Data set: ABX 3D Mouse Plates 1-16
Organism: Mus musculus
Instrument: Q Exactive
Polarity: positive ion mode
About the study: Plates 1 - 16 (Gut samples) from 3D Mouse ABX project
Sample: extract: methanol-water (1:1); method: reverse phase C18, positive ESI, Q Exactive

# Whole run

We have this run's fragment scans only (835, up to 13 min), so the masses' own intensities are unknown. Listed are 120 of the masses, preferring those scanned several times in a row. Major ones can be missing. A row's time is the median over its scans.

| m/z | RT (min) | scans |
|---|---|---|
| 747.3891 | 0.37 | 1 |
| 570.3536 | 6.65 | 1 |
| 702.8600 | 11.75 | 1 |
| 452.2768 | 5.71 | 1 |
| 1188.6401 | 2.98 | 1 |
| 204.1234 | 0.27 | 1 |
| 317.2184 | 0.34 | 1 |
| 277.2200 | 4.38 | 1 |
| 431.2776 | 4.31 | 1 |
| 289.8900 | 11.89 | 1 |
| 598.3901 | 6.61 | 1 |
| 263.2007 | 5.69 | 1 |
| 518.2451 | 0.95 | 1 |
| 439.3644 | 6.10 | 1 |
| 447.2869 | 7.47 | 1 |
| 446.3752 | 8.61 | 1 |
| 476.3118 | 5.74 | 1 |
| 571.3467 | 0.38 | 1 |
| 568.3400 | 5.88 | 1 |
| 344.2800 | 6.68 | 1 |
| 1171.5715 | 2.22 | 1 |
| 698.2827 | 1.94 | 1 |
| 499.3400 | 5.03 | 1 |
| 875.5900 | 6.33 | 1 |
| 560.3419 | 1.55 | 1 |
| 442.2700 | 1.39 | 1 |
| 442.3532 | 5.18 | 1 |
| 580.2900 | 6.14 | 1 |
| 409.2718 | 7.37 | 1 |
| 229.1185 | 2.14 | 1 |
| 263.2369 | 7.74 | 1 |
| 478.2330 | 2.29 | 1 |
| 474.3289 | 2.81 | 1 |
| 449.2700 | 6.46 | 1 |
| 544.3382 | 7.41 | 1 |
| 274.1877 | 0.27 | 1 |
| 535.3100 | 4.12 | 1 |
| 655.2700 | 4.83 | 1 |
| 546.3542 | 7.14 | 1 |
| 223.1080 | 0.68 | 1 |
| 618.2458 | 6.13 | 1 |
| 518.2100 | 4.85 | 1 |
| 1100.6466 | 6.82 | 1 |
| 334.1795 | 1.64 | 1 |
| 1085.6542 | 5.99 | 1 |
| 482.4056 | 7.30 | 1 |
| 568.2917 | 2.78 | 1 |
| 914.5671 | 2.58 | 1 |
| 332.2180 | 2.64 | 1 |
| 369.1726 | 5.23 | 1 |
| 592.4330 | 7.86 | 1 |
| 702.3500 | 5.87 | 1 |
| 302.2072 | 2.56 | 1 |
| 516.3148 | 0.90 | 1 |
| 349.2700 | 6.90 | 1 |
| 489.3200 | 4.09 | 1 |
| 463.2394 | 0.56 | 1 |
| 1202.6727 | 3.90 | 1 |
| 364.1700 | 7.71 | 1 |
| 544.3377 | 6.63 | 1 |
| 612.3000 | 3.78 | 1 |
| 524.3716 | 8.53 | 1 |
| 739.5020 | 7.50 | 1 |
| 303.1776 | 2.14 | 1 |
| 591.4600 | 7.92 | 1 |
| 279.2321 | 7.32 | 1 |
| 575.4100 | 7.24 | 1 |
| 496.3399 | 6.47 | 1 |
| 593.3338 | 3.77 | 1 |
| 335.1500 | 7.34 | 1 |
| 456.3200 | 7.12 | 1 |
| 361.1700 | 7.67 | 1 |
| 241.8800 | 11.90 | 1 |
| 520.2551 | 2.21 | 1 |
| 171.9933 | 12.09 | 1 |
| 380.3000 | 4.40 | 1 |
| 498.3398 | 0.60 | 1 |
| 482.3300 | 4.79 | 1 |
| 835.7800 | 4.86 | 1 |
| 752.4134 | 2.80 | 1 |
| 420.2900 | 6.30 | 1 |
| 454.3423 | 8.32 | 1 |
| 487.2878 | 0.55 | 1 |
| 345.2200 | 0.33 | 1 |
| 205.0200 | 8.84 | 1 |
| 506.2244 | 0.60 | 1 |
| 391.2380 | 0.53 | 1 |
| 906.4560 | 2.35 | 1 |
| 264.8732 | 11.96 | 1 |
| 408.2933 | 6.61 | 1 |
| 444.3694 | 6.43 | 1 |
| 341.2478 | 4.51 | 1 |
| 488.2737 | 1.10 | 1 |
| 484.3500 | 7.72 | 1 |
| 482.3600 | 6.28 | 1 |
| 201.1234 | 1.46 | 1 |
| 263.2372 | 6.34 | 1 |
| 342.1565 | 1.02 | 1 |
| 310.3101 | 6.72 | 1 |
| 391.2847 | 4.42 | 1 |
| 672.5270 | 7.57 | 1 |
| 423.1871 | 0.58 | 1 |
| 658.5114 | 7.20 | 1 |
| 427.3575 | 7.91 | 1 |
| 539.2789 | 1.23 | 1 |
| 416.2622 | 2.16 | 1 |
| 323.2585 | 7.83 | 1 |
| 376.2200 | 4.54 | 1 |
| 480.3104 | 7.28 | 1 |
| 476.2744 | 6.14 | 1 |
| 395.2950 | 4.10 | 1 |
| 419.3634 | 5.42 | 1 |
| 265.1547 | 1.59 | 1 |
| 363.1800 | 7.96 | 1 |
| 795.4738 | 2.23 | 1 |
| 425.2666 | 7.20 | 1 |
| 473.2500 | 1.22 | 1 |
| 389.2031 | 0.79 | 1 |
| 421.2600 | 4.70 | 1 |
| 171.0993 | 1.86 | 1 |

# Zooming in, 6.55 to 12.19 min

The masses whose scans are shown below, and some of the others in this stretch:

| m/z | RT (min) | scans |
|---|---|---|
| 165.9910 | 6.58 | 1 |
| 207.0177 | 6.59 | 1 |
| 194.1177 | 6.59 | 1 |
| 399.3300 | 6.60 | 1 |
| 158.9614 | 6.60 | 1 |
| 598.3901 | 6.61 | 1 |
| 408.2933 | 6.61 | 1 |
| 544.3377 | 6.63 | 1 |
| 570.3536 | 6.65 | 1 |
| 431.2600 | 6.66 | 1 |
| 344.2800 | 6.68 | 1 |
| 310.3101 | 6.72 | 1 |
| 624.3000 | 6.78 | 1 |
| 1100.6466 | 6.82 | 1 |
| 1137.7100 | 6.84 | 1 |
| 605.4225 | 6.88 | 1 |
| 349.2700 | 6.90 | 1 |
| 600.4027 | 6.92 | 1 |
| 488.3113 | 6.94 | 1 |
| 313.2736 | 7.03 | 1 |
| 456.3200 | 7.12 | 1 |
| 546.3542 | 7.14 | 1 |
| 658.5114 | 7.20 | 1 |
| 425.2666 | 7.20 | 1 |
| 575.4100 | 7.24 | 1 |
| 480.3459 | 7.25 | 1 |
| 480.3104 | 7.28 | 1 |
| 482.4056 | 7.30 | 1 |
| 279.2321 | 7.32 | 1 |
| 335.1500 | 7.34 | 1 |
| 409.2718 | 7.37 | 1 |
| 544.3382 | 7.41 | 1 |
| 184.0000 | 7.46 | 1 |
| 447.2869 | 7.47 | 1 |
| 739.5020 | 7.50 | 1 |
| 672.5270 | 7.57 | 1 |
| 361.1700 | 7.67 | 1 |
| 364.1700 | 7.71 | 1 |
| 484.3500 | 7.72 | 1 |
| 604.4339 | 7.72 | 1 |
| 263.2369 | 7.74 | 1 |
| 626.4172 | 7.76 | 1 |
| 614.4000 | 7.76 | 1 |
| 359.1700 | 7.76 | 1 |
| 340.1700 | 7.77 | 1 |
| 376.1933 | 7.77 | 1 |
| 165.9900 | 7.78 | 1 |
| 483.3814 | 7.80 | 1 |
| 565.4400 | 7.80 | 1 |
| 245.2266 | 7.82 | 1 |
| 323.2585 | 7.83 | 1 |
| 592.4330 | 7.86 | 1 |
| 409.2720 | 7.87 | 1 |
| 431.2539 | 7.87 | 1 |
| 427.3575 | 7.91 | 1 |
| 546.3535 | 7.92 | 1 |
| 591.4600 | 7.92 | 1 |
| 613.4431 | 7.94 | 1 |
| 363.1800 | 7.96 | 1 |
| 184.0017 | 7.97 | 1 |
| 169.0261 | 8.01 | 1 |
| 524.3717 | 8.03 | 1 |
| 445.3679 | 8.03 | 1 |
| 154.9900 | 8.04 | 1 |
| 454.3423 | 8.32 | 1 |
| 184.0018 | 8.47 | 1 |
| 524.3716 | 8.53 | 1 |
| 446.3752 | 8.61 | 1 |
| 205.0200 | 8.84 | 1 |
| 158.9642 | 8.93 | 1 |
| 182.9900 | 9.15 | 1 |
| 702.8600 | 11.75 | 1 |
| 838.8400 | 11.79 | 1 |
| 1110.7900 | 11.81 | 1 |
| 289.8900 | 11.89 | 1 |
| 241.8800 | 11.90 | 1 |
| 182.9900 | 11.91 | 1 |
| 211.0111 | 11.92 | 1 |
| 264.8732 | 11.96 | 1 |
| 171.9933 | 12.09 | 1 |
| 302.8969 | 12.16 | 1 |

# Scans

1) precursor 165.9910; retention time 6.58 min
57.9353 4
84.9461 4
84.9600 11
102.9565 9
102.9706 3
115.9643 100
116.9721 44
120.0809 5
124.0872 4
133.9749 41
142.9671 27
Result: Likely inorganic or metal-containing ion. Confidence 0.80.

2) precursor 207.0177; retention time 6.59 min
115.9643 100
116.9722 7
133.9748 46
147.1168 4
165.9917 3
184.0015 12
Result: Likely inorganic or metal-containing ion. Confidence 0.80.

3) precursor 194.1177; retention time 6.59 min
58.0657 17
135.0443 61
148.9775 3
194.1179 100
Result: Tentatively (4-carboxyphenyl)methyl-trimethylazanium, C[N+](C)(C)Cc1ccc(C(=O)O)cc1 (C11H16NO2, [M]+). Confidence 0.58.
Peak assignments: 194.1179 C11H16NO2+ precursor; 135.0443 C8H7O2+ (C3H9N lost); 58.0657 C3H8N+
Structure candidates for C11H16NO2 [M]+, most likely first: (4-carboxyphenyl)methyl-trimethylazanium, C[N+](C)(C)Cc1ccc(C(=O)O)cc1, p=0.58; (3-carboxyphenyl)methyl-trimethylazanium, C[N+](C)(C)Cc1cccc(C(=O)O)c1, p=0.06; not listed, p=0.36

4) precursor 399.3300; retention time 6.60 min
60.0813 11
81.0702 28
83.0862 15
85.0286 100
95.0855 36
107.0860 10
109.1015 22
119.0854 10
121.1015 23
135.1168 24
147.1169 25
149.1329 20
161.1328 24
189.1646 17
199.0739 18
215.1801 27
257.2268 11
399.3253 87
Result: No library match. Formula: undetermined. Small ions: 161.1328 C12H17+, 149.1329 C11H17+, 147.1169 C11H15+, 135.1168 C10H15+, 121.1015 C9H13+, 119.0854 C9H11+, 109.1015 C8H13+, 107.0860 C8H11+, 95.0855 C7H11+, 85.0286 C4H5O2+, 83.0862 C6H11+, 81.0702 C6H9+, 60.0813 C3H10N+.

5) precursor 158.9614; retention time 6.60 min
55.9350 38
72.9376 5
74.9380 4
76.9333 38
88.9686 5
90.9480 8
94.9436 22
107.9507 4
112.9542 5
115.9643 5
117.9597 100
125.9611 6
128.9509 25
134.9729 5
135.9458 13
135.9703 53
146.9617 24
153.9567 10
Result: Likely salt cluster ion. Confidence 0.80.

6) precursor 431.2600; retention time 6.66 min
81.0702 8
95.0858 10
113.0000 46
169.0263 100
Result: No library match. Formula: undetermined. Small ions: 95.0858 C7H11+, 81.0702 C6H9+.

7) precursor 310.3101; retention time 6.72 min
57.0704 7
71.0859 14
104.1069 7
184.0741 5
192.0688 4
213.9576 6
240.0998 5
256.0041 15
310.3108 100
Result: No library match. Formula: undetermined. Small ions: 104.1069 C5H14NO+, 71.0859 C5H11+, 57.0704 C4H9+.

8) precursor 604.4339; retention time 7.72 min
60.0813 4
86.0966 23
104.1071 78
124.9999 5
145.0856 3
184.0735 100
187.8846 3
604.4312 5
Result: Level 3: LPC 24:2 | C32H62NO7P | [M+H]+. The chain is known only by its carbons and double bonds.
Peak assignments: 604.4312 C32H63NO7P+ precursor; 184.0735 C5H15NO4P+; 124.9999 C2H6O4P+; 104.1071 C5H14NO+; 86.0966 C5H12N+; 60.0813 C3H10N+

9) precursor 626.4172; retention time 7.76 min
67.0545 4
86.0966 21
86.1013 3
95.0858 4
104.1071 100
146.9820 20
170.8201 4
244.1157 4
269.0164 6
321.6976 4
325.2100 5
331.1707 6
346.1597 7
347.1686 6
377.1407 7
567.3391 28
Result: Comes out with scan 8, and the two masses fit one molecule, C32H62NO7P, as [M+H]+ there and [M+Na]+ here. The ion is then C32H62NNaO7P+.
Peak assignments: 146.9820 C2H5NaO4P+; 104.1071 C5H14NO+; 86.0966 C5H12N+

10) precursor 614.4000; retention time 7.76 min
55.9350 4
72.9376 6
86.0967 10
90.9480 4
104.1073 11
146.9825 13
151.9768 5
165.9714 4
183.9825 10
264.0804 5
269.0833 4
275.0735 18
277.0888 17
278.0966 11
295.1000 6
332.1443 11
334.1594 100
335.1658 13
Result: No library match. Formula: undetermined. Small ions: 104.1073 C5H14NO+, 86.0967 C5H12N+.

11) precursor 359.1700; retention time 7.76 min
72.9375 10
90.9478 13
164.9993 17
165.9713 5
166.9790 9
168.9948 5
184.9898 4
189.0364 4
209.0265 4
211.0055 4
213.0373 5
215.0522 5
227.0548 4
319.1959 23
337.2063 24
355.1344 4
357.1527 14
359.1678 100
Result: Probably not a sample metabolite as such: iron adduct ion, FeC17H35O2S+. This scan alone may not settle the call. Confidence 0.82.

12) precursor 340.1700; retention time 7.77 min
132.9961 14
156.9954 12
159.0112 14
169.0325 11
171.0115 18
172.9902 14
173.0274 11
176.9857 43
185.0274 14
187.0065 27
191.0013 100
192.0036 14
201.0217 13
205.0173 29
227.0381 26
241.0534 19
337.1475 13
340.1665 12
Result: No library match. Formula: undetermined.

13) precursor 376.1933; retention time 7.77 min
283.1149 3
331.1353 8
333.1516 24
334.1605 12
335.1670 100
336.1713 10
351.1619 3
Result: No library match. Candidate ion formulas, none certain: C21H30NO3S+ 0.42.

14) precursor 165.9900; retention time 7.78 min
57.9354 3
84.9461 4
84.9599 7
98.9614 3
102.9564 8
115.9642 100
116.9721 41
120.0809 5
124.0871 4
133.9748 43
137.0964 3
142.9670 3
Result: Likely inorganic or metal-containing ion. Confidence 0.80.

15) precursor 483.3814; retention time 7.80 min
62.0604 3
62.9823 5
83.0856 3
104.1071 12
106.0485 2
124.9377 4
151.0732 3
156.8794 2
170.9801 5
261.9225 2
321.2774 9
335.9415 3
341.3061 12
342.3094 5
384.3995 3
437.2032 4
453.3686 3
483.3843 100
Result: Tentative composition C30H52NaO3+. This scan alone may not settle the call.

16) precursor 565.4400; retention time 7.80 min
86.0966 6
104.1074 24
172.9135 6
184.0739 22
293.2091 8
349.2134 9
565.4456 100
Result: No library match. Formula: undetermined. Small ions: 104.1074 C5H14NO+, 86.0966 C5H12N+.

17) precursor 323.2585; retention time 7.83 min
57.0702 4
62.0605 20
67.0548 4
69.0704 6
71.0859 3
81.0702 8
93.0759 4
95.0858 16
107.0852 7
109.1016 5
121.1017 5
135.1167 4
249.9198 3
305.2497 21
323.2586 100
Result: Ion formula C20H35O3+; adduct and structure open. Confidence 1.00.
Peak assignments: 323.2586 C20H35O3+ precursor; 135.1167 C10H15+; 121.1017 C9H13+; 109.1016 C8H13+; 107.0852 C8H11+; 95.0858 C7H11+; 81.0702 C6H9+; 71.0859 C5H11+; 69.0704 C5H9+; 67.0548 C5H7+; 57.0702 C4H9+
Structure candidates for C20H34O3 [M+H]+, most likely first: CCCCCc1oc(CCCCCCCCC(=O)O)c(C)c1C, p=0.17; 9-(5-hexyl-3-methylfuran-2-yl)nonanoic acid, CCCCCCc1cc(C)c(CCCCCCCCC(=O)O)o1, p=0.06; CCCc1oc(CCCCCCCCCCC(=O)O)c(C)c1C, p=0.05; 7-(5-heptyl-3,4-dimethylfuran-2-yl)heptanoic acid, CCCCCCCc1oc(CCCCCCC(=O)O)c(C)c1C, p=0.04; not listed, p=0.68

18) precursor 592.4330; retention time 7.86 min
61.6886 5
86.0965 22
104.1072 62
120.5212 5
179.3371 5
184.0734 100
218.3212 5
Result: Tentatively the lipid LPC 23:1 (C31H62NO7P, [M+H]+). Confidence 0.61.
Peak assignments: 184.0734 C5H15NO4P+; 104.1072 C5H14NO+; 86.0965 C5H12N+

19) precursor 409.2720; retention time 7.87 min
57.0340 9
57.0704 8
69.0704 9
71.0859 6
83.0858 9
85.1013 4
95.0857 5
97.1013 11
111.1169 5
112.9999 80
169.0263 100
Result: Ion C20H42O6P+, likely [M+H]+ of C20H41O6P; structure open. Confidence 0.90.
Peak assignments: 169.0263 C4H10O5P+; 112.9999 CH6O4P+; 111.1169 C8H15+; 97.1013 C7H13+; 95.0857 C7H11+; 85.1013 C6H13+; 83.0858 C6H11+; 71.0859 C5H11+; 69.0704 C5H9+; 57.0704 C4H9+; 57.0340 C3H5O+
Structure candidates for C20H41O6P [M+H]+, most likely first: CCCCCCCCCCCCCCCC1OCC(COP(=O)(O)OC)O1 (in silico), p=0.19; not listed, p=0.81

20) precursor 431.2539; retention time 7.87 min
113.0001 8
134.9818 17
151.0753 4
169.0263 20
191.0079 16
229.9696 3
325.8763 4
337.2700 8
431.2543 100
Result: Appears at about the same time as scan 19, and together they fit one molecule, C20H41O6P, as [M+H]+ there and [M+Na]+ here. So this ion is probably C20H41NaO6P+.
Peak assignments: 431.2543 C20H41NaO6P+ precursor; 191.0079 C4H9NaO5P+; 151.0753 C9H11O2+; 134.9818 CH5NaO4P+
Structure candidates for C20H41O6P [M+Na]+, most likely first: CCCCCCCCCCCCCCCC1OCC(COP(=O)(O)OC)O1 (in silico), p=0.13; not listed, p=0.87

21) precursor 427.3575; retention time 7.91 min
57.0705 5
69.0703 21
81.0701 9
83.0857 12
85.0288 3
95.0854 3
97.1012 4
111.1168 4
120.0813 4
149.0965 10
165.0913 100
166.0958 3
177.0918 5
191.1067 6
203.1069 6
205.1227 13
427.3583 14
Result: Ion C29H47O2+, likely [M+H]+ of C29H46O2; structure open. Confidence 0.83.
Peak assignments: 427.3583 C29H47O2+ precursor; 205.1227 C13H17O2+; 203.1069 C13H15O2+; 191.1067 C12H15O2+; 177.0918 C11H13O2+; 165.0913 C10H13O2+; 149.0965 C10H13O+; 97.1012 C7H13+; 83.0857 C6H11+; 81.0701 C6H9+; 69.0703 C5H9+; 57.0705 C4H9+
Structure candidates for C29H46O2 [M+H]+, most likely first: CC(C)=CCCC(C)=CCCC(C)CCCC1(C)CCc2c(C)c(O)c(C)c(C)c2O1, p=0.49; not listed, p=0.51

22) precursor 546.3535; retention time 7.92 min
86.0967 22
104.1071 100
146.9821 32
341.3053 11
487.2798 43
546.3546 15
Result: Ion C26H54NNaO7P+, likely [M+Na]+ of C26H54NO7P; structure open. Confidence 0.97.
Peak assignments: 546.3546 C26H54NNaO7P+ precursor; 487.2798 C23H45NaO7P+ (C3H9N lost); 341.3053 C21H41O3+; 146.9821 C2H5NaO4P+; 104.1071 C5H14NO+; 86.0967 C5H12N+

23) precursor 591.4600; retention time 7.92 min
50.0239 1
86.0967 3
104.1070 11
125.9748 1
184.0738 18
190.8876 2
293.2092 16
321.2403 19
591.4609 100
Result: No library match. Formula: undetermined. Small ions: 104.1070 C5H14NO+, 86.0967 C5H12N+.

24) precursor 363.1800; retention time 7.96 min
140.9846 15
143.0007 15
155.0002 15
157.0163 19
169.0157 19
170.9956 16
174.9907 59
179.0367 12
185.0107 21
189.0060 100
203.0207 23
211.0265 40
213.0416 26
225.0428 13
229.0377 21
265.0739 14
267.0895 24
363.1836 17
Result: Likely metal adduct ion. Confidence 0.86.

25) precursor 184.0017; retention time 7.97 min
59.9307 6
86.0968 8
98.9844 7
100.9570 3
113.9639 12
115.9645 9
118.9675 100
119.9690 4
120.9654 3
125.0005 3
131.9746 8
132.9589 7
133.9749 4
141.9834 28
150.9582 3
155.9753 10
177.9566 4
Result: Likely inorganic or metal-containing ion. Confidence 0.80.

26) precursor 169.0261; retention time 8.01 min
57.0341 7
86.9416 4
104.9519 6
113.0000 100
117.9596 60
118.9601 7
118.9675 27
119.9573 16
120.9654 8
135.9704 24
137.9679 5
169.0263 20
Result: Ion formula C4H10O5P+; adduct and structure open. This scan alone may not settle the call. Some main peaks are unassigned, so the spectrum may be mixed.

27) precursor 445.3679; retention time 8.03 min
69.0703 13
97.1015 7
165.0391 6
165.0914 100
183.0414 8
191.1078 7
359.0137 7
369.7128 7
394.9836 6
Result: Ion C29H49O3+, likely [M+H]+ of C29H48O3; structure open. Confidence 0.72.
Peak assignments: 191.1078 C12H15O2+; 165.0914 C10H13O2+; 97.1015 C7H13+; 69.0703 C5H9+
Structure candidates for C29H48O3 [M+H]+, most likely first: Cc1c(C)c2c(c(C)c1O)CC(=O)C(C)(CCCC(C)CCCC(C)CCCC(C)C)O2, p=0.13; Cc1c(C)c2c(c(C)c1O)CCC(C)(CCCC(C)CCCC(C)CCCC1(C)CO1)O2 (in silico), p=0.03; not listed, p=0.84

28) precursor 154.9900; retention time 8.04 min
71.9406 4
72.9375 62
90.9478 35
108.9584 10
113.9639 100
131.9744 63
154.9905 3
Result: Likely inorganic or metal-containing ion. Confidence 0.80.

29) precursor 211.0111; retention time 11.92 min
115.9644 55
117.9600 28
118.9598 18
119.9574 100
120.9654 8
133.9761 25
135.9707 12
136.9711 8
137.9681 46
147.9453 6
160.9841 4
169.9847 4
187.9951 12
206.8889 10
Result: Likely inorganic or metal-containing ion. Confidence 0.80.

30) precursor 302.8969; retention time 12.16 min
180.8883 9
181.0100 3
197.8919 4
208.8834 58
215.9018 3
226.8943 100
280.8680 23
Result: Likely inorganic or metal-containing ion. Confidence 0.80.

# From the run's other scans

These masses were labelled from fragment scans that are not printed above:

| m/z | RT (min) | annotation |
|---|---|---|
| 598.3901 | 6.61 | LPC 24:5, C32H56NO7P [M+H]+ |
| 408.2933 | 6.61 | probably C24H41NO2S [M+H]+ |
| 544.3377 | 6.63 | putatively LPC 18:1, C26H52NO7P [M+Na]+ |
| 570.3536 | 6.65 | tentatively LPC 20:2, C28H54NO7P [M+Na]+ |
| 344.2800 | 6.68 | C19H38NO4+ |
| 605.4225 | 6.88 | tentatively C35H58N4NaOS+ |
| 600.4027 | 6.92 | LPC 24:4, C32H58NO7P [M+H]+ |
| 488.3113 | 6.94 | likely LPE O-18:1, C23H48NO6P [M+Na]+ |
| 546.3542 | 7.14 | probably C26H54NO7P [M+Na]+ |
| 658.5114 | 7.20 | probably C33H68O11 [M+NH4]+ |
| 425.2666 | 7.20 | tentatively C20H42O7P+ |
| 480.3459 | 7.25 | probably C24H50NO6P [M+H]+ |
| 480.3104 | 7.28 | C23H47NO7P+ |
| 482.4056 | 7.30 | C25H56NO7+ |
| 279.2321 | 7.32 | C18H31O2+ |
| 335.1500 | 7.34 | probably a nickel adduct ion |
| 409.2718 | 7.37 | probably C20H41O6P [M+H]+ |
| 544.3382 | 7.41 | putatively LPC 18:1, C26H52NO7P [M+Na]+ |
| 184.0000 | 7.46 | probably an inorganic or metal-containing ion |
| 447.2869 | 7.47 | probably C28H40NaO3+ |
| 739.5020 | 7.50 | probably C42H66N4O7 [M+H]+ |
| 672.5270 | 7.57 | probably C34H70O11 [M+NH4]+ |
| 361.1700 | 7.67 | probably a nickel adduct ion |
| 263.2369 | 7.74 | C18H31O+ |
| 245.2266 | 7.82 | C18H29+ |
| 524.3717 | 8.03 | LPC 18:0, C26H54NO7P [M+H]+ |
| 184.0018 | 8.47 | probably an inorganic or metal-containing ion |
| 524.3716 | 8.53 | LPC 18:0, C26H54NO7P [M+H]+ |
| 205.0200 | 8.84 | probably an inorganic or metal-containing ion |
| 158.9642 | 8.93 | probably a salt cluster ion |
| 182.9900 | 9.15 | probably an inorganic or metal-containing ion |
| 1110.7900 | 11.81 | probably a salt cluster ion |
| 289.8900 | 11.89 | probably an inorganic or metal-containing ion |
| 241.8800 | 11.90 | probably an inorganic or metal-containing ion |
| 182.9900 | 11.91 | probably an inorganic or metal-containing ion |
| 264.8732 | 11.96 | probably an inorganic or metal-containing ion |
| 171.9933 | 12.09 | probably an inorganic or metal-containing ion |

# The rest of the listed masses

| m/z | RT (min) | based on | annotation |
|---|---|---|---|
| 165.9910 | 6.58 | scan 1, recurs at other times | probably an inorganic or metal-containing ion (perhaps background, or a peak's tail) |
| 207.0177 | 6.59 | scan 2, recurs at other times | probably an inorganic or metal-containing ion (perhaps background, or a peak's tail) |
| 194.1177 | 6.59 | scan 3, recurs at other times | tentatively (4-carboxyphenyl)methyl-trimethylazanium, C11H16NO2 [M]+, usually a lab contaminant (perhaps background, or a peak's tail) |
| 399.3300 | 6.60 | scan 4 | unknown |
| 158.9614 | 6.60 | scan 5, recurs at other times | probably a salt cluster ion (perhaps background, or a peak's tail) |
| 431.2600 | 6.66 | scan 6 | unknown |
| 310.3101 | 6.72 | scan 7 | unknown |
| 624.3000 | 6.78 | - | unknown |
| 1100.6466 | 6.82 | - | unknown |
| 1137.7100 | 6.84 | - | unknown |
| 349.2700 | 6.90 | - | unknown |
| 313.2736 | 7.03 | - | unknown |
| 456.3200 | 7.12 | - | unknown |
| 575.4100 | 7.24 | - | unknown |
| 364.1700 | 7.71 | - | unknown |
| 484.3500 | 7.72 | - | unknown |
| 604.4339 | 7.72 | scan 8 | LPC 24:2, C32H62NO7P [M+H]+ |
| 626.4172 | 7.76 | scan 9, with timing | probably [M+Na]+ of the molecule that gives 604.4339 (LPC 24:2) |
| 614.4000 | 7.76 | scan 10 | unknown |
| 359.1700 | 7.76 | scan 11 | probably an iron adduct ion |
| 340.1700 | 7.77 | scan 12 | unknown |
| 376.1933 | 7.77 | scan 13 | unknown |
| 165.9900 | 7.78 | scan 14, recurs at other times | probably an inorganic or metal-containing ion (perhaps background, or a peak's tail) |
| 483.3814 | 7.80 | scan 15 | tentatively C30H52NaO3+ |
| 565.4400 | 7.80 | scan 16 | unknown |
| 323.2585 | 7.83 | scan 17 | C20H35O3+ |
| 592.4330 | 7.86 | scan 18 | tentatively LPC 23:1, C31H62NO7P [M+H]+ |
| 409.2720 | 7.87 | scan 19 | probably C20H41O6P [M+H]+ |
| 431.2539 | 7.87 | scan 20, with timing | probably [M+Na]+ of the molecule that gives 409.2720 (C20H41O6P) |
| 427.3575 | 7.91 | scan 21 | probably C29H46O2 [M+H]+ |
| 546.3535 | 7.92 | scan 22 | probably C26H54NO7P [M+Na]+ |
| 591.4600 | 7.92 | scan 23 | unknown |
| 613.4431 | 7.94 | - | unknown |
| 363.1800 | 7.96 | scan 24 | probably a metal adduct ion |
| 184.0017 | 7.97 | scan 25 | probably an inorganic or metal-containing ion |
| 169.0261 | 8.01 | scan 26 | probably C4H10O5P+ (the spectrum may be mixed) |
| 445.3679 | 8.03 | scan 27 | probably C29H48O3 [M+H]+ |
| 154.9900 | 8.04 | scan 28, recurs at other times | probably an inorganic or metal-containing ion (perhaps background, or a peak's tail) |
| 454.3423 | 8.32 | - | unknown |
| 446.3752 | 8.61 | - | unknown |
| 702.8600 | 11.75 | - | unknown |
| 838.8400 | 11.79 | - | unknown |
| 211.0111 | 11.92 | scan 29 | probably an inorganic or metal-containing ion |
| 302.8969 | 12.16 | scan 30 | probably an inorganic or metal-containing ion |

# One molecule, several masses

- At 7.72 min, 2 masses probably come from one molecule, LPC 24:2 (C32H62NO7P): 604.4339 [M+H]+ and 626.4172 [M+Na]+.
- At 7.87 min, 2 masses probably come from one molecule, C20H41O6P: 409.2720 [M+H]+ and 431.2539 [M+Na]+.